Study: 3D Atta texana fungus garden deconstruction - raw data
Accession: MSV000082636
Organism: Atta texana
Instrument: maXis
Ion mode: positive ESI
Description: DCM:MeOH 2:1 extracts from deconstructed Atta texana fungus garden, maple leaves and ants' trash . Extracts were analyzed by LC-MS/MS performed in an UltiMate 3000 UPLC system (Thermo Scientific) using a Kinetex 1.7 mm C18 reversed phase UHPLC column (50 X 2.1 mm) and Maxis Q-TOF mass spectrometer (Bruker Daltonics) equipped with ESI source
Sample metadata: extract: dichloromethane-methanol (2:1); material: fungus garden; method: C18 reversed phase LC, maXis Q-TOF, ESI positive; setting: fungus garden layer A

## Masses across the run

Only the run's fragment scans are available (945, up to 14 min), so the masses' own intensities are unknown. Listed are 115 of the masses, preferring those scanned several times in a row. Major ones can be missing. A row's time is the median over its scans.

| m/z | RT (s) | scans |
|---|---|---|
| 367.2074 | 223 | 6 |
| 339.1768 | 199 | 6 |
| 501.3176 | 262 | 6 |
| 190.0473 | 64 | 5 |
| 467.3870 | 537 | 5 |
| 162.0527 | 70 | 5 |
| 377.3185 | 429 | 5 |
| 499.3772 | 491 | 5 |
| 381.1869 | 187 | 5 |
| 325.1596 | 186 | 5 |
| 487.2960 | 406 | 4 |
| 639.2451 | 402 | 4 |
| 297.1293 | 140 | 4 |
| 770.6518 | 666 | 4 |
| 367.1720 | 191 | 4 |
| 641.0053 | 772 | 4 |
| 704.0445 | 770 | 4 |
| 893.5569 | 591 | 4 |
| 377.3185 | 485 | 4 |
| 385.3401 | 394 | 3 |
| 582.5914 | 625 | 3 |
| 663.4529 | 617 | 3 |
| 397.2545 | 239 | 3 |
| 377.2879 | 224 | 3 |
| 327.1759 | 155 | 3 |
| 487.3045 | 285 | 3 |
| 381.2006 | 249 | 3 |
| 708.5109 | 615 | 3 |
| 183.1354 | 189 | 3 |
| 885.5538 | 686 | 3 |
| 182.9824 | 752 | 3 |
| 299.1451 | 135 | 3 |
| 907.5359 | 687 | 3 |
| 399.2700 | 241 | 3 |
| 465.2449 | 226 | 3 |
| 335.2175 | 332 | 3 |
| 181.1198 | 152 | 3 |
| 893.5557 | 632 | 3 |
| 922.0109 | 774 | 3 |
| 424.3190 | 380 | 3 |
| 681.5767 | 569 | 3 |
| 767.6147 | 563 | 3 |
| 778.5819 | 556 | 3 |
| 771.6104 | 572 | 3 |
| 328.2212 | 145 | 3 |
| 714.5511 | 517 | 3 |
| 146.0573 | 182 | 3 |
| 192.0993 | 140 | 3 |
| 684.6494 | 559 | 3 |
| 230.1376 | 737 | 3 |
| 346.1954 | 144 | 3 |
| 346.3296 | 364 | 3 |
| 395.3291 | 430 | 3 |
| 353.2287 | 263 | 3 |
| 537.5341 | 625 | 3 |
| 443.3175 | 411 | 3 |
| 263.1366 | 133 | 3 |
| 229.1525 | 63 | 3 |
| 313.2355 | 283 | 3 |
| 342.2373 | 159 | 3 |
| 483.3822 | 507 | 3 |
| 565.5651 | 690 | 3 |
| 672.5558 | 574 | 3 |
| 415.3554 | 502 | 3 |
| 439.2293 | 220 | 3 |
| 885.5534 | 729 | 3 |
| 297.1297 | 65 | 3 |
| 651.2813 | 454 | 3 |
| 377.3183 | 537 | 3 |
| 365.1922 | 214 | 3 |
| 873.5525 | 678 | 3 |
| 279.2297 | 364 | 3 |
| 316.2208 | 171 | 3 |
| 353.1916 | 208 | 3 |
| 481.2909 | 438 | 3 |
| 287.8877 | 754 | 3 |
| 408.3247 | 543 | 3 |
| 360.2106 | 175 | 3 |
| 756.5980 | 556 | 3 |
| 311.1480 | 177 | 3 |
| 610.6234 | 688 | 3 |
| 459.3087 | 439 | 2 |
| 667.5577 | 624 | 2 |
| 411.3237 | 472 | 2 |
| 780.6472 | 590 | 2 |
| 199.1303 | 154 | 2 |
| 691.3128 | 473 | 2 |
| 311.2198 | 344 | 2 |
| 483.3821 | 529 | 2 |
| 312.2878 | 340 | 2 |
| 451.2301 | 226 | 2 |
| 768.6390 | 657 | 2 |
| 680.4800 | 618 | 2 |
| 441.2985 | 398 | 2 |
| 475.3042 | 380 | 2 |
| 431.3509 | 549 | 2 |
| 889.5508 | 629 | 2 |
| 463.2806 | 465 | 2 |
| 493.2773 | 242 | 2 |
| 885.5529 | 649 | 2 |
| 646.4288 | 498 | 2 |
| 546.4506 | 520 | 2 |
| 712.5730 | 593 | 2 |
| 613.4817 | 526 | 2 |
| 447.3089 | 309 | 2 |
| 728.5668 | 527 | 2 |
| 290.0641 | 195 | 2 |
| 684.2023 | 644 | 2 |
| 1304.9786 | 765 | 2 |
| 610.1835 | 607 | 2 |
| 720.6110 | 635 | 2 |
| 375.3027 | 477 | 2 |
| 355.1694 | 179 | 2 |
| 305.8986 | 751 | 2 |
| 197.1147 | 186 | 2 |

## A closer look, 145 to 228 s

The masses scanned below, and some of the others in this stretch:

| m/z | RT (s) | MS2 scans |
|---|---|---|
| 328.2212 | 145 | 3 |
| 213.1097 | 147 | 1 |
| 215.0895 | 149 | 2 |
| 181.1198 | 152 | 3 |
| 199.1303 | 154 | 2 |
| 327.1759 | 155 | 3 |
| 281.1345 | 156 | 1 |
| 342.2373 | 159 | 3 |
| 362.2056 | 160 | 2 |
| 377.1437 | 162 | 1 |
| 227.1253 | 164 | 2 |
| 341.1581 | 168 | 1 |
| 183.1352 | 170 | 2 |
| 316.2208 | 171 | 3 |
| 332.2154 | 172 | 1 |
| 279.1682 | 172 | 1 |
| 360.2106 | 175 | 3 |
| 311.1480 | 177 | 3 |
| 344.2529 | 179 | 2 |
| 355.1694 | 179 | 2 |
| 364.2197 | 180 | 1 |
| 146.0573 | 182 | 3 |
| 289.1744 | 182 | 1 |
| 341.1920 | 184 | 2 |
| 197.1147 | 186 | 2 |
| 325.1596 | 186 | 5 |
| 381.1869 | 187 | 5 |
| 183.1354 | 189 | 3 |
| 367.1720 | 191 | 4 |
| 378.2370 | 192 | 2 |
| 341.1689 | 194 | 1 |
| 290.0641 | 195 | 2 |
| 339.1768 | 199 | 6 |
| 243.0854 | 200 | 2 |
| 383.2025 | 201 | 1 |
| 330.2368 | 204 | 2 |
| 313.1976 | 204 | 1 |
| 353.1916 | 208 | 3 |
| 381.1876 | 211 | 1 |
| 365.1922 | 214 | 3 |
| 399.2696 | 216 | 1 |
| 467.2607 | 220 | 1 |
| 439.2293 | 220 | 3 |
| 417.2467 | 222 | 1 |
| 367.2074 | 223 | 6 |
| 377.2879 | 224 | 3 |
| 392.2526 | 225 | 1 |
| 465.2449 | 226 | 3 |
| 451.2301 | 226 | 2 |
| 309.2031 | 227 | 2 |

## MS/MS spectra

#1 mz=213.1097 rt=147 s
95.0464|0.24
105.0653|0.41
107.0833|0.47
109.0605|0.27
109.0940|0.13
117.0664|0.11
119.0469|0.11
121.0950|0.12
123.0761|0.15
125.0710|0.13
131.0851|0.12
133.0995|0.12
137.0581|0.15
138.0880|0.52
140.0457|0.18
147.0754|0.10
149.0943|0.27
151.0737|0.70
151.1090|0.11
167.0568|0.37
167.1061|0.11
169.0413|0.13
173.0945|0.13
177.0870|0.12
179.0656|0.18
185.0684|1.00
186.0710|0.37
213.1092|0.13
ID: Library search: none. Formula: undetermined. Losses from the precursor: CH2O2 + H2O to 149.0943. Small ions: 105.0653 C3H9N2O2+.

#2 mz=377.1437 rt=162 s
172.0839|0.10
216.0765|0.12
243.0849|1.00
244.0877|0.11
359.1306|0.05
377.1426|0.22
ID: Riboflavin, Cc1cc2nc3c(=O)[nH]c(=O)nc-3n(CC(O)C(O)C(O)CO)c2cc1C; C17H20N4O6, [M+H]+. No standard was run. Class: Pteridines and derivatives.
Peak formulas, by exact mass:
216.0765 C11H10N3O2+
377.1426 C17H21N4O6+ (precursor)
Candidates for C17H20N4O6 [M+H]+, with the chance of each:
Riboflavin, Cc1cc2nc3c(=O)[nH]c(=O)nc-3n(CC(O)C(O)C(O)CO)c2cc1C 0.92
something else 0.08

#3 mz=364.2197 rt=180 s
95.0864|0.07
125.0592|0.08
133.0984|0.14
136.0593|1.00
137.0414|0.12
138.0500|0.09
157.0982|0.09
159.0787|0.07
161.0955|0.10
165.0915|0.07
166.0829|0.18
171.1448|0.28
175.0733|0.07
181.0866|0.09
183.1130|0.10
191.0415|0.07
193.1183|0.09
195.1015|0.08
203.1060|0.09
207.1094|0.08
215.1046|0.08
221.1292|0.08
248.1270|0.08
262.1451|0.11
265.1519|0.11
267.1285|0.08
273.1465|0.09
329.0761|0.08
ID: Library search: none. Formula: undetermined. Small ions: 165.0915 C10H13O2+.

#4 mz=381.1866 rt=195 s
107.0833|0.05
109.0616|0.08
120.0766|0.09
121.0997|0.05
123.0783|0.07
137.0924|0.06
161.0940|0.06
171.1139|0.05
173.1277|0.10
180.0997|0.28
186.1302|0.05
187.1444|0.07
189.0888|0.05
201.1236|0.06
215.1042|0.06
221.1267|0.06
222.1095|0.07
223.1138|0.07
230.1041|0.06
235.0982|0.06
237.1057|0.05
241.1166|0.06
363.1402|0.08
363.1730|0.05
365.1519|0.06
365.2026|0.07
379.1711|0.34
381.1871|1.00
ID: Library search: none. Formula: undetermined. Losses from the precursor: C6H12O6 to 201.1236.

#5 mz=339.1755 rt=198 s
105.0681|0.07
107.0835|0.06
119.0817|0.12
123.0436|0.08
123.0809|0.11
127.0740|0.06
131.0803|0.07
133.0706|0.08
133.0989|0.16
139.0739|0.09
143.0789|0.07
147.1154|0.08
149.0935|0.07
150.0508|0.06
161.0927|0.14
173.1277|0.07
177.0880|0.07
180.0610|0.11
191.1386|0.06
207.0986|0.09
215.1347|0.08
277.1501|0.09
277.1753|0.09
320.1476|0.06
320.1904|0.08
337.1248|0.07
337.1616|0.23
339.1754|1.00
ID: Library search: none. Formula: undetermined. Small ions: 123.0809 C8H11O+, 119.0817 C4H11N2O2+.

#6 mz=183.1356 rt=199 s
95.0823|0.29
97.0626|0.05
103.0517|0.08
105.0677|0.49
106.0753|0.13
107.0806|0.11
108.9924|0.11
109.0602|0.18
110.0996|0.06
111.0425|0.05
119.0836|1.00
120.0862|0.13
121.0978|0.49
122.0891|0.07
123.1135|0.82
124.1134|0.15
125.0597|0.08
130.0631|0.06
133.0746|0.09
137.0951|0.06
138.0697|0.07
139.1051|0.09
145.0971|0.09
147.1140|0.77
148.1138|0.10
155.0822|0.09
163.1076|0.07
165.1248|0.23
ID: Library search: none. Formula: undetermined. Losses from the precursor: H2O to 165.1248, 2 H2O to 147.1140, C2H4O2 to 123.1135.

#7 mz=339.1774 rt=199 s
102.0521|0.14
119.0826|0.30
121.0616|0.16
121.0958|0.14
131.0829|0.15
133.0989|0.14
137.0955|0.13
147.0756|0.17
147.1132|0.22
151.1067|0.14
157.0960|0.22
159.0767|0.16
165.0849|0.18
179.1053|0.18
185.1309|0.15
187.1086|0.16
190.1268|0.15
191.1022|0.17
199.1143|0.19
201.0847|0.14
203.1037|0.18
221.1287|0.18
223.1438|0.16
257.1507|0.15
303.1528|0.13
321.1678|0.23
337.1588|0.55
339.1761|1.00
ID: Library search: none. Formula: undetermined. Losses from the precursor: H2O to 321.1678. Small ions: 147.0756 C5H11N2O3+.

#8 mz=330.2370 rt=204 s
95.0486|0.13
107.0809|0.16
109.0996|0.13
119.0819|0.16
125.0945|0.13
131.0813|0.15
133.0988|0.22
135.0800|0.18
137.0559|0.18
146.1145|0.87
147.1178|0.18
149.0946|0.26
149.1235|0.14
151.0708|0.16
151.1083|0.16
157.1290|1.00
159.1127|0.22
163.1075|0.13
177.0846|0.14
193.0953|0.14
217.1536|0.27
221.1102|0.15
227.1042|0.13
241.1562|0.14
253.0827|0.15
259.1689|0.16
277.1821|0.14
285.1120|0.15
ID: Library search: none. Formula: undetermined. Small ions: 163.1075 C6H15N2O3+, 159.1127 C7H15N2O2+, 131.0813 C5H11N2O2+, 107.0809 C3H11N2O2+.

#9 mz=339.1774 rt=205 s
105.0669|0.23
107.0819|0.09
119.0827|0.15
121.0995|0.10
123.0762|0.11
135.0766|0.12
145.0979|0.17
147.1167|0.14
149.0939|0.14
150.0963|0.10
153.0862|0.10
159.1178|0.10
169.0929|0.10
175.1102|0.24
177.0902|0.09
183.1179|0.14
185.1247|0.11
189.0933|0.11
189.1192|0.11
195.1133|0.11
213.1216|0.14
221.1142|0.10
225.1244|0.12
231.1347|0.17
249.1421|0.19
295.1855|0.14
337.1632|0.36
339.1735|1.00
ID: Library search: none. Formula: undetermined. Small ions: 147.1167 C11H15+.

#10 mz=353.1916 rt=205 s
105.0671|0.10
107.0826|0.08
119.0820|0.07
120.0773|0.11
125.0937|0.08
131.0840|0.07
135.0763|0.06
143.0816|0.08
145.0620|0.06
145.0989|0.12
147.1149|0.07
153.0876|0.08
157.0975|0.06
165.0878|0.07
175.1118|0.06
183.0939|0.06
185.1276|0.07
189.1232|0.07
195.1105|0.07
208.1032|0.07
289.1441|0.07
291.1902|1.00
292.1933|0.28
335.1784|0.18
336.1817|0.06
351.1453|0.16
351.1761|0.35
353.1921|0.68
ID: Tentative composition C17H30NaO6+. This scan alone may not settle the call.

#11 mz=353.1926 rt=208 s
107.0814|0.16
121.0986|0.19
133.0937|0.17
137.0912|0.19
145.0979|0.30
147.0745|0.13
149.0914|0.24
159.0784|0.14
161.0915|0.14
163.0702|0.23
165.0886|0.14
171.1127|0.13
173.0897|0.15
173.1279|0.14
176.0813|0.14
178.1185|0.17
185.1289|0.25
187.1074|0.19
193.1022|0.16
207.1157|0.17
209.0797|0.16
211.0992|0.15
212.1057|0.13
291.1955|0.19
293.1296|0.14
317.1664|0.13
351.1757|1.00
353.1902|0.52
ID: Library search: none. Formula: undetermined. Small ions: 171.1127 C8H15N2O2+, 161.0915 C6H13N2O3+, 149.0914 C5H13N2O3+, 107.0814 C3H11N2O2+.

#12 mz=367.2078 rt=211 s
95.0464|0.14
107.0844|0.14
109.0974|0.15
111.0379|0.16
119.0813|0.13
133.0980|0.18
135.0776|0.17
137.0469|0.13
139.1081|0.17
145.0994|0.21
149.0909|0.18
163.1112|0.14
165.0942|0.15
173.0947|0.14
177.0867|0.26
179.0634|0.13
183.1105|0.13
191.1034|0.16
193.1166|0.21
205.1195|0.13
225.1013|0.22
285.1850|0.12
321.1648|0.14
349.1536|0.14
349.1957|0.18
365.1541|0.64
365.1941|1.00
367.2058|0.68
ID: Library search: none. Formula: undetermined. Losses from the precursor: C2H6O to 321.1648. Small ions: 119.0813 C4H11N2O2+.

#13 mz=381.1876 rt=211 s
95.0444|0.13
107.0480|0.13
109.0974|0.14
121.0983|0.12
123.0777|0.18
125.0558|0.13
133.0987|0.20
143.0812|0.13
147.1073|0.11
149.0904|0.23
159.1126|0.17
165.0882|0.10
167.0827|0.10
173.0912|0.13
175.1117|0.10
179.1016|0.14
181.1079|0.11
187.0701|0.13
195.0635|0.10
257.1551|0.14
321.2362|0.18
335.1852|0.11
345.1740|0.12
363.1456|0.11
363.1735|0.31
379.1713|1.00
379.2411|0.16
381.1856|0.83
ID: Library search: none. Formula: undetermined. Small ions: 173.0912 C7H13N2O3+, 143.0812 C6H11N2O2+.

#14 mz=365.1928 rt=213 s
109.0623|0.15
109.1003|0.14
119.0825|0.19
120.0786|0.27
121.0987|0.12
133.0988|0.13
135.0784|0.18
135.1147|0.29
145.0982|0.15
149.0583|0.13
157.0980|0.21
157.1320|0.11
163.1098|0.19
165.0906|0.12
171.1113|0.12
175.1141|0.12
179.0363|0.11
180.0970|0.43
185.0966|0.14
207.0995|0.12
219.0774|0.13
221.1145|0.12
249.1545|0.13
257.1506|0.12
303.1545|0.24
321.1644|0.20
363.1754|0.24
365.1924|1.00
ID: Tentative composition C18H30NaO6+.
Peak formulas, by exact mass:
109.0623 C5H10NaO+
109.1003 C8H13+
135.0784 C7H12NaO+
163.1098 C9H16NaO+
165.0906 C10H13O2+
185.0966 C13H13O+
207.0995 C10H16NaO3+
221.1145 C11H18NaO3+
257.1506 C15H22NaO2+
365.1924 C18H30NaO6+ (precursor)

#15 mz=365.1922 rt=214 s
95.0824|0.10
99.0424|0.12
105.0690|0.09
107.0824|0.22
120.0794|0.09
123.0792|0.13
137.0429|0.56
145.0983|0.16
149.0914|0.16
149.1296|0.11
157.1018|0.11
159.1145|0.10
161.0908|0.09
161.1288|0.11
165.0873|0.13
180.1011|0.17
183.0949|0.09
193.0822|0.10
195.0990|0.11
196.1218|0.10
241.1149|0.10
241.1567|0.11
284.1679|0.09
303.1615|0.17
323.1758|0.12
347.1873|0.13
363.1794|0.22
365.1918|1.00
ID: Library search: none. Formula: undetermined. Small ions: 157.1018 C12H13+, 149.0914 C5H13N2O3+, 105.0690 C8H9+.

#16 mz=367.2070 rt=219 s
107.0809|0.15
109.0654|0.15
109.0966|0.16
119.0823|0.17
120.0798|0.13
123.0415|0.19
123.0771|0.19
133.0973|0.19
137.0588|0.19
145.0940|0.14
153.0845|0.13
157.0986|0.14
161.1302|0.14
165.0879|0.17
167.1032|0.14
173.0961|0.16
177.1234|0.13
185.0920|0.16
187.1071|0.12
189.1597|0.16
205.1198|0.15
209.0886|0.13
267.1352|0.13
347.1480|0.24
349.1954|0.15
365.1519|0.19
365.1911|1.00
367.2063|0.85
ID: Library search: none. Formula candidates: C15H31N2O8+ 0.47. Losses from the precursor: H2O to 349.1954. Small ions: 133.0973 C5H13N2O2+, 109.0654 C7H9O+, 107.0809 C3H11N2O2+.

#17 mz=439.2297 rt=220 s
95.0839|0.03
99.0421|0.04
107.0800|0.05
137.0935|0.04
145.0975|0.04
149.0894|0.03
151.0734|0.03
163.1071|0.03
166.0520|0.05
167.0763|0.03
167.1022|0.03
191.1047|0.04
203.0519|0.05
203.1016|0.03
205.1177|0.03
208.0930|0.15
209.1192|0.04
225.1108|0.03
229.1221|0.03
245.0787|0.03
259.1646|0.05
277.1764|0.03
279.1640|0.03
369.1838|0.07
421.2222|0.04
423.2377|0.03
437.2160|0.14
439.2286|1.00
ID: Tentative composition C21H36NaO8+. This scan alone may not settle the call.

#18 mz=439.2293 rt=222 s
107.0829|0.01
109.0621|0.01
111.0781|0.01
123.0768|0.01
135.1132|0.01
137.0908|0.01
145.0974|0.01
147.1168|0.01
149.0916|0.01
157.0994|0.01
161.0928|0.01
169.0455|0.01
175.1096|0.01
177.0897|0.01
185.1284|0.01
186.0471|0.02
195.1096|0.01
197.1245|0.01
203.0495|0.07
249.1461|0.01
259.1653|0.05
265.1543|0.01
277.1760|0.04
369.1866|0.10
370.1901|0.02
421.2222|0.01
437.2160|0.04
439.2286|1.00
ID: Tentative composition C21H36NaO8+.
Peak formulas, by exact mass:
109.0621 C5H10NaO+
111.0781 C5H12NaO+
147.1168 C11H15+
161.0928 C9H14NaO+
175.1096 C10H16NaO+
249.1461 C13H22NaO3+
259.1653 C15H24NaO2+
277.1760 C15H26NaO3+
369.1866 C17H30NaO7+ loss of C4H6O
439.2286 C21H36NaO8+ (precursor)

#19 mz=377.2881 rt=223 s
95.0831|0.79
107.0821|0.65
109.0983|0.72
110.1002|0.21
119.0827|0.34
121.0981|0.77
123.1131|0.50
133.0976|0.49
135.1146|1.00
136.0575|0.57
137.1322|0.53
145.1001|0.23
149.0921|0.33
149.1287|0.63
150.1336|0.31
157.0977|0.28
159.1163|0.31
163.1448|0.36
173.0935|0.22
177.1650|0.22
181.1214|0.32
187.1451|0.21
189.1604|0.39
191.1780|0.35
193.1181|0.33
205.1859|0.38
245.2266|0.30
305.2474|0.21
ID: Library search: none. Formula: undetermined. Small ions: 159.1163 C12H15+, 149.0921 C5H13N2O3+, 137.1322 C10H17+.

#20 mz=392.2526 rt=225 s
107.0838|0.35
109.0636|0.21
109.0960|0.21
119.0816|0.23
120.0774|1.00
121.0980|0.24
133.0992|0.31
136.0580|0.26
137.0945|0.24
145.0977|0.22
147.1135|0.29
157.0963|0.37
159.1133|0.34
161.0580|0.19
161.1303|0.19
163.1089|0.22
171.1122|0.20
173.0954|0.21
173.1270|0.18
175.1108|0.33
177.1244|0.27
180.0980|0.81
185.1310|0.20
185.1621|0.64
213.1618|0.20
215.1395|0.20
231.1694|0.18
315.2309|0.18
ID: Tentative composition C21H34N3O4+. This scan alone may not settle the call.
Peak formulas, by exact mass:
109.0636 C5H7N3+•
119.0816 C4H11N2O2+
120.0774 C3H10N3O2+
121.0980 C4H13N2O2+
137.0945 C7H11N3+•
145.0977 C6H13N2O2+
147.1135 C6H15N2O2+
157.0963 C7H13N2O2+
159.1133 C7H15N2O2+
161.0580 C8H7N3O+•
171.1122 C8H15N2O2+
173.0954 C12H13O+
175.1108 C12H15O+
180.0980 C5H14N3O4+
215.1395 C10H19N2O3+
231.1694 C11H23N2O3+

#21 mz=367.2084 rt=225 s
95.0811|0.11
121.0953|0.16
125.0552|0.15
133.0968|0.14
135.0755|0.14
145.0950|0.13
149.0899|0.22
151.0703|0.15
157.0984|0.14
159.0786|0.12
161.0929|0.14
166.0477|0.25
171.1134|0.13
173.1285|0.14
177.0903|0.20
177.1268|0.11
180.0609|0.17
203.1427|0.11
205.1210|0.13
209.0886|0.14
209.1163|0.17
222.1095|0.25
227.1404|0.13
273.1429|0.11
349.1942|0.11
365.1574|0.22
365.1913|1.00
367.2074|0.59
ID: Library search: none. Formula candidates: C16H27N6O4+ 0.10. Small ions: 173.1285 C8H17N2O2+, 133.0968 C5H13N2O2+.

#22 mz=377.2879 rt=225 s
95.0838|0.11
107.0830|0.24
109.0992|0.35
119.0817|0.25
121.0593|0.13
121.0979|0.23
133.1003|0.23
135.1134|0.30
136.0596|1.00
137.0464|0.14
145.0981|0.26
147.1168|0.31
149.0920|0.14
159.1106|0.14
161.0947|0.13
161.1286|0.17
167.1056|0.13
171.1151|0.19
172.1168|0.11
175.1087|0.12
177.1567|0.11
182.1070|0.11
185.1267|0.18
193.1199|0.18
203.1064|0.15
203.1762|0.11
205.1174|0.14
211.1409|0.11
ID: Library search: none. Formula: undetermined. Small ions: 161.1286 C7H17N2O2+, 149.0920 C5H13N2O3+, 147.1168 C11H15+, 133.1003 C10H13+, 119.0817 C4H11N2O2+.

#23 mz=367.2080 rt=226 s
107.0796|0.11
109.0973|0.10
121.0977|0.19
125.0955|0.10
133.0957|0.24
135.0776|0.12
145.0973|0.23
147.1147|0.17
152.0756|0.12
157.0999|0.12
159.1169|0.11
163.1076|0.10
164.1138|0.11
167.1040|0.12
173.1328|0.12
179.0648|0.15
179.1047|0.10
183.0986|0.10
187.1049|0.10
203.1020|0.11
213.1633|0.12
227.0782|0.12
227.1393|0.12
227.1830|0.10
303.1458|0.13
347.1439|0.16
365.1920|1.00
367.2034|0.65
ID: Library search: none. Formula: undetermined. Small ions: 173.1328 C13H17+, 163.1076 C6H15N2O3+, 159.1169 C12H15+, 145.0973 C6H13N2O2+.

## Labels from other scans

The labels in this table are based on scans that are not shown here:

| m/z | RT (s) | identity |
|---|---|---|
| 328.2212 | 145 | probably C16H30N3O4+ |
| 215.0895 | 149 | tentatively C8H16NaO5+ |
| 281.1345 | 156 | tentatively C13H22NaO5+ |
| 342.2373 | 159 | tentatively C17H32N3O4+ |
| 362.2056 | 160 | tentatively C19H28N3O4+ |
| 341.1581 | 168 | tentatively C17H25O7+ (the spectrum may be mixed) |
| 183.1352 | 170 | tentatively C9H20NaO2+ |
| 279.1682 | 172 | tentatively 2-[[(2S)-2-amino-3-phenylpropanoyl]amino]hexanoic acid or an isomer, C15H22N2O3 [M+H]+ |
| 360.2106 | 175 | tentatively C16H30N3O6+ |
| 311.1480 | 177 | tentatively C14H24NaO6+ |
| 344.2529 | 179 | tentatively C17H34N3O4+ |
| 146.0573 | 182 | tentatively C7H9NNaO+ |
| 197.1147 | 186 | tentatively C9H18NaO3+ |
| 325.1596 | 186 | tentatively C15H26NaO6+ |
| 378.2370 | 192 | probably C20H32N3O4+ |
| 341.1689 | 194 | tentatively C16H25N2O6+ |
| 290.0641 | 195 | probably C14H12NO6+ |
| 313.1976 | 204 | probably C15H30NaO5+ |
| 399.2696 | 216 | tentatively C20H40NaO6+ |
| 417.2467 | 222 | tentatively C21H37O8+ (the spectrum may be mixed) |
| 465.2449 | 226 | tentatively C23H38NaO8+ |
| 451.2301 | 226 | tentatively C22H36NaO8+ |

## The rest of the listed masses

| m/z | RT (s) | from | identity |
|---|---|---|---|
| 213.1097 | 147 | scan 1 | unassigned |
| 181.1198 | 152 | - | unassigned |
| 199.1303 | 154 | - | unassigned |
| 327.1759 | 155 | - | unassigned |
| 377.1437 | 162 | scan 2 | Riboflavin, C17H20N4O6 [M+H]+ |
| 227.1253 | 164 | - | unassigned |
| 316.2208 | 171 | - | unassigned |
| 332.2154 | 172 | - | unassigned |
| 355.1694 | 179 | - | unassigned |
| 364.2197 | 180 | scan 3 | unassigned |
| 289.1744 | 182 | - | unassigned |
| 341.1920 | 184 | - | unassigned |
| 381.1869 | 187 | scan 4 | unassigned |
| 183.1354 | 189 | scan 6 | unassigned |
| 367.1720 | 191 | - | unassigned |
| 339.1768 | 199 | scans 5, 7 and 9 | unassigned |
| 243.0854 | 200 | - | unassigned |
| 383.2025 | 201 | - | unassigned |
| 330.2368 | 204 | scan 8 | unassigned |
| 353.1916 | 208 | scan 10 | tentatively C17H30NaO6+ |
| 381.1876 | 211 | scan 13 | unassigned |
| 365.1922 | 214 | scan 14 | tentatively C18H30NaO6+ |
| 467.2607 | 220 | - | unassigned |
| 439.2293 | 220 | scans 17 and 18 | tentatively C21H36NaO8+ |
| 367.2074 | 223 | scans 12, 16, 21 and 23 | unassigned |
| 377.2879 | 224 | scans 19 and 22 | unassigned |
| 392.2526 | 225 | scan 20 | tentatively C21H34N3O4+ |
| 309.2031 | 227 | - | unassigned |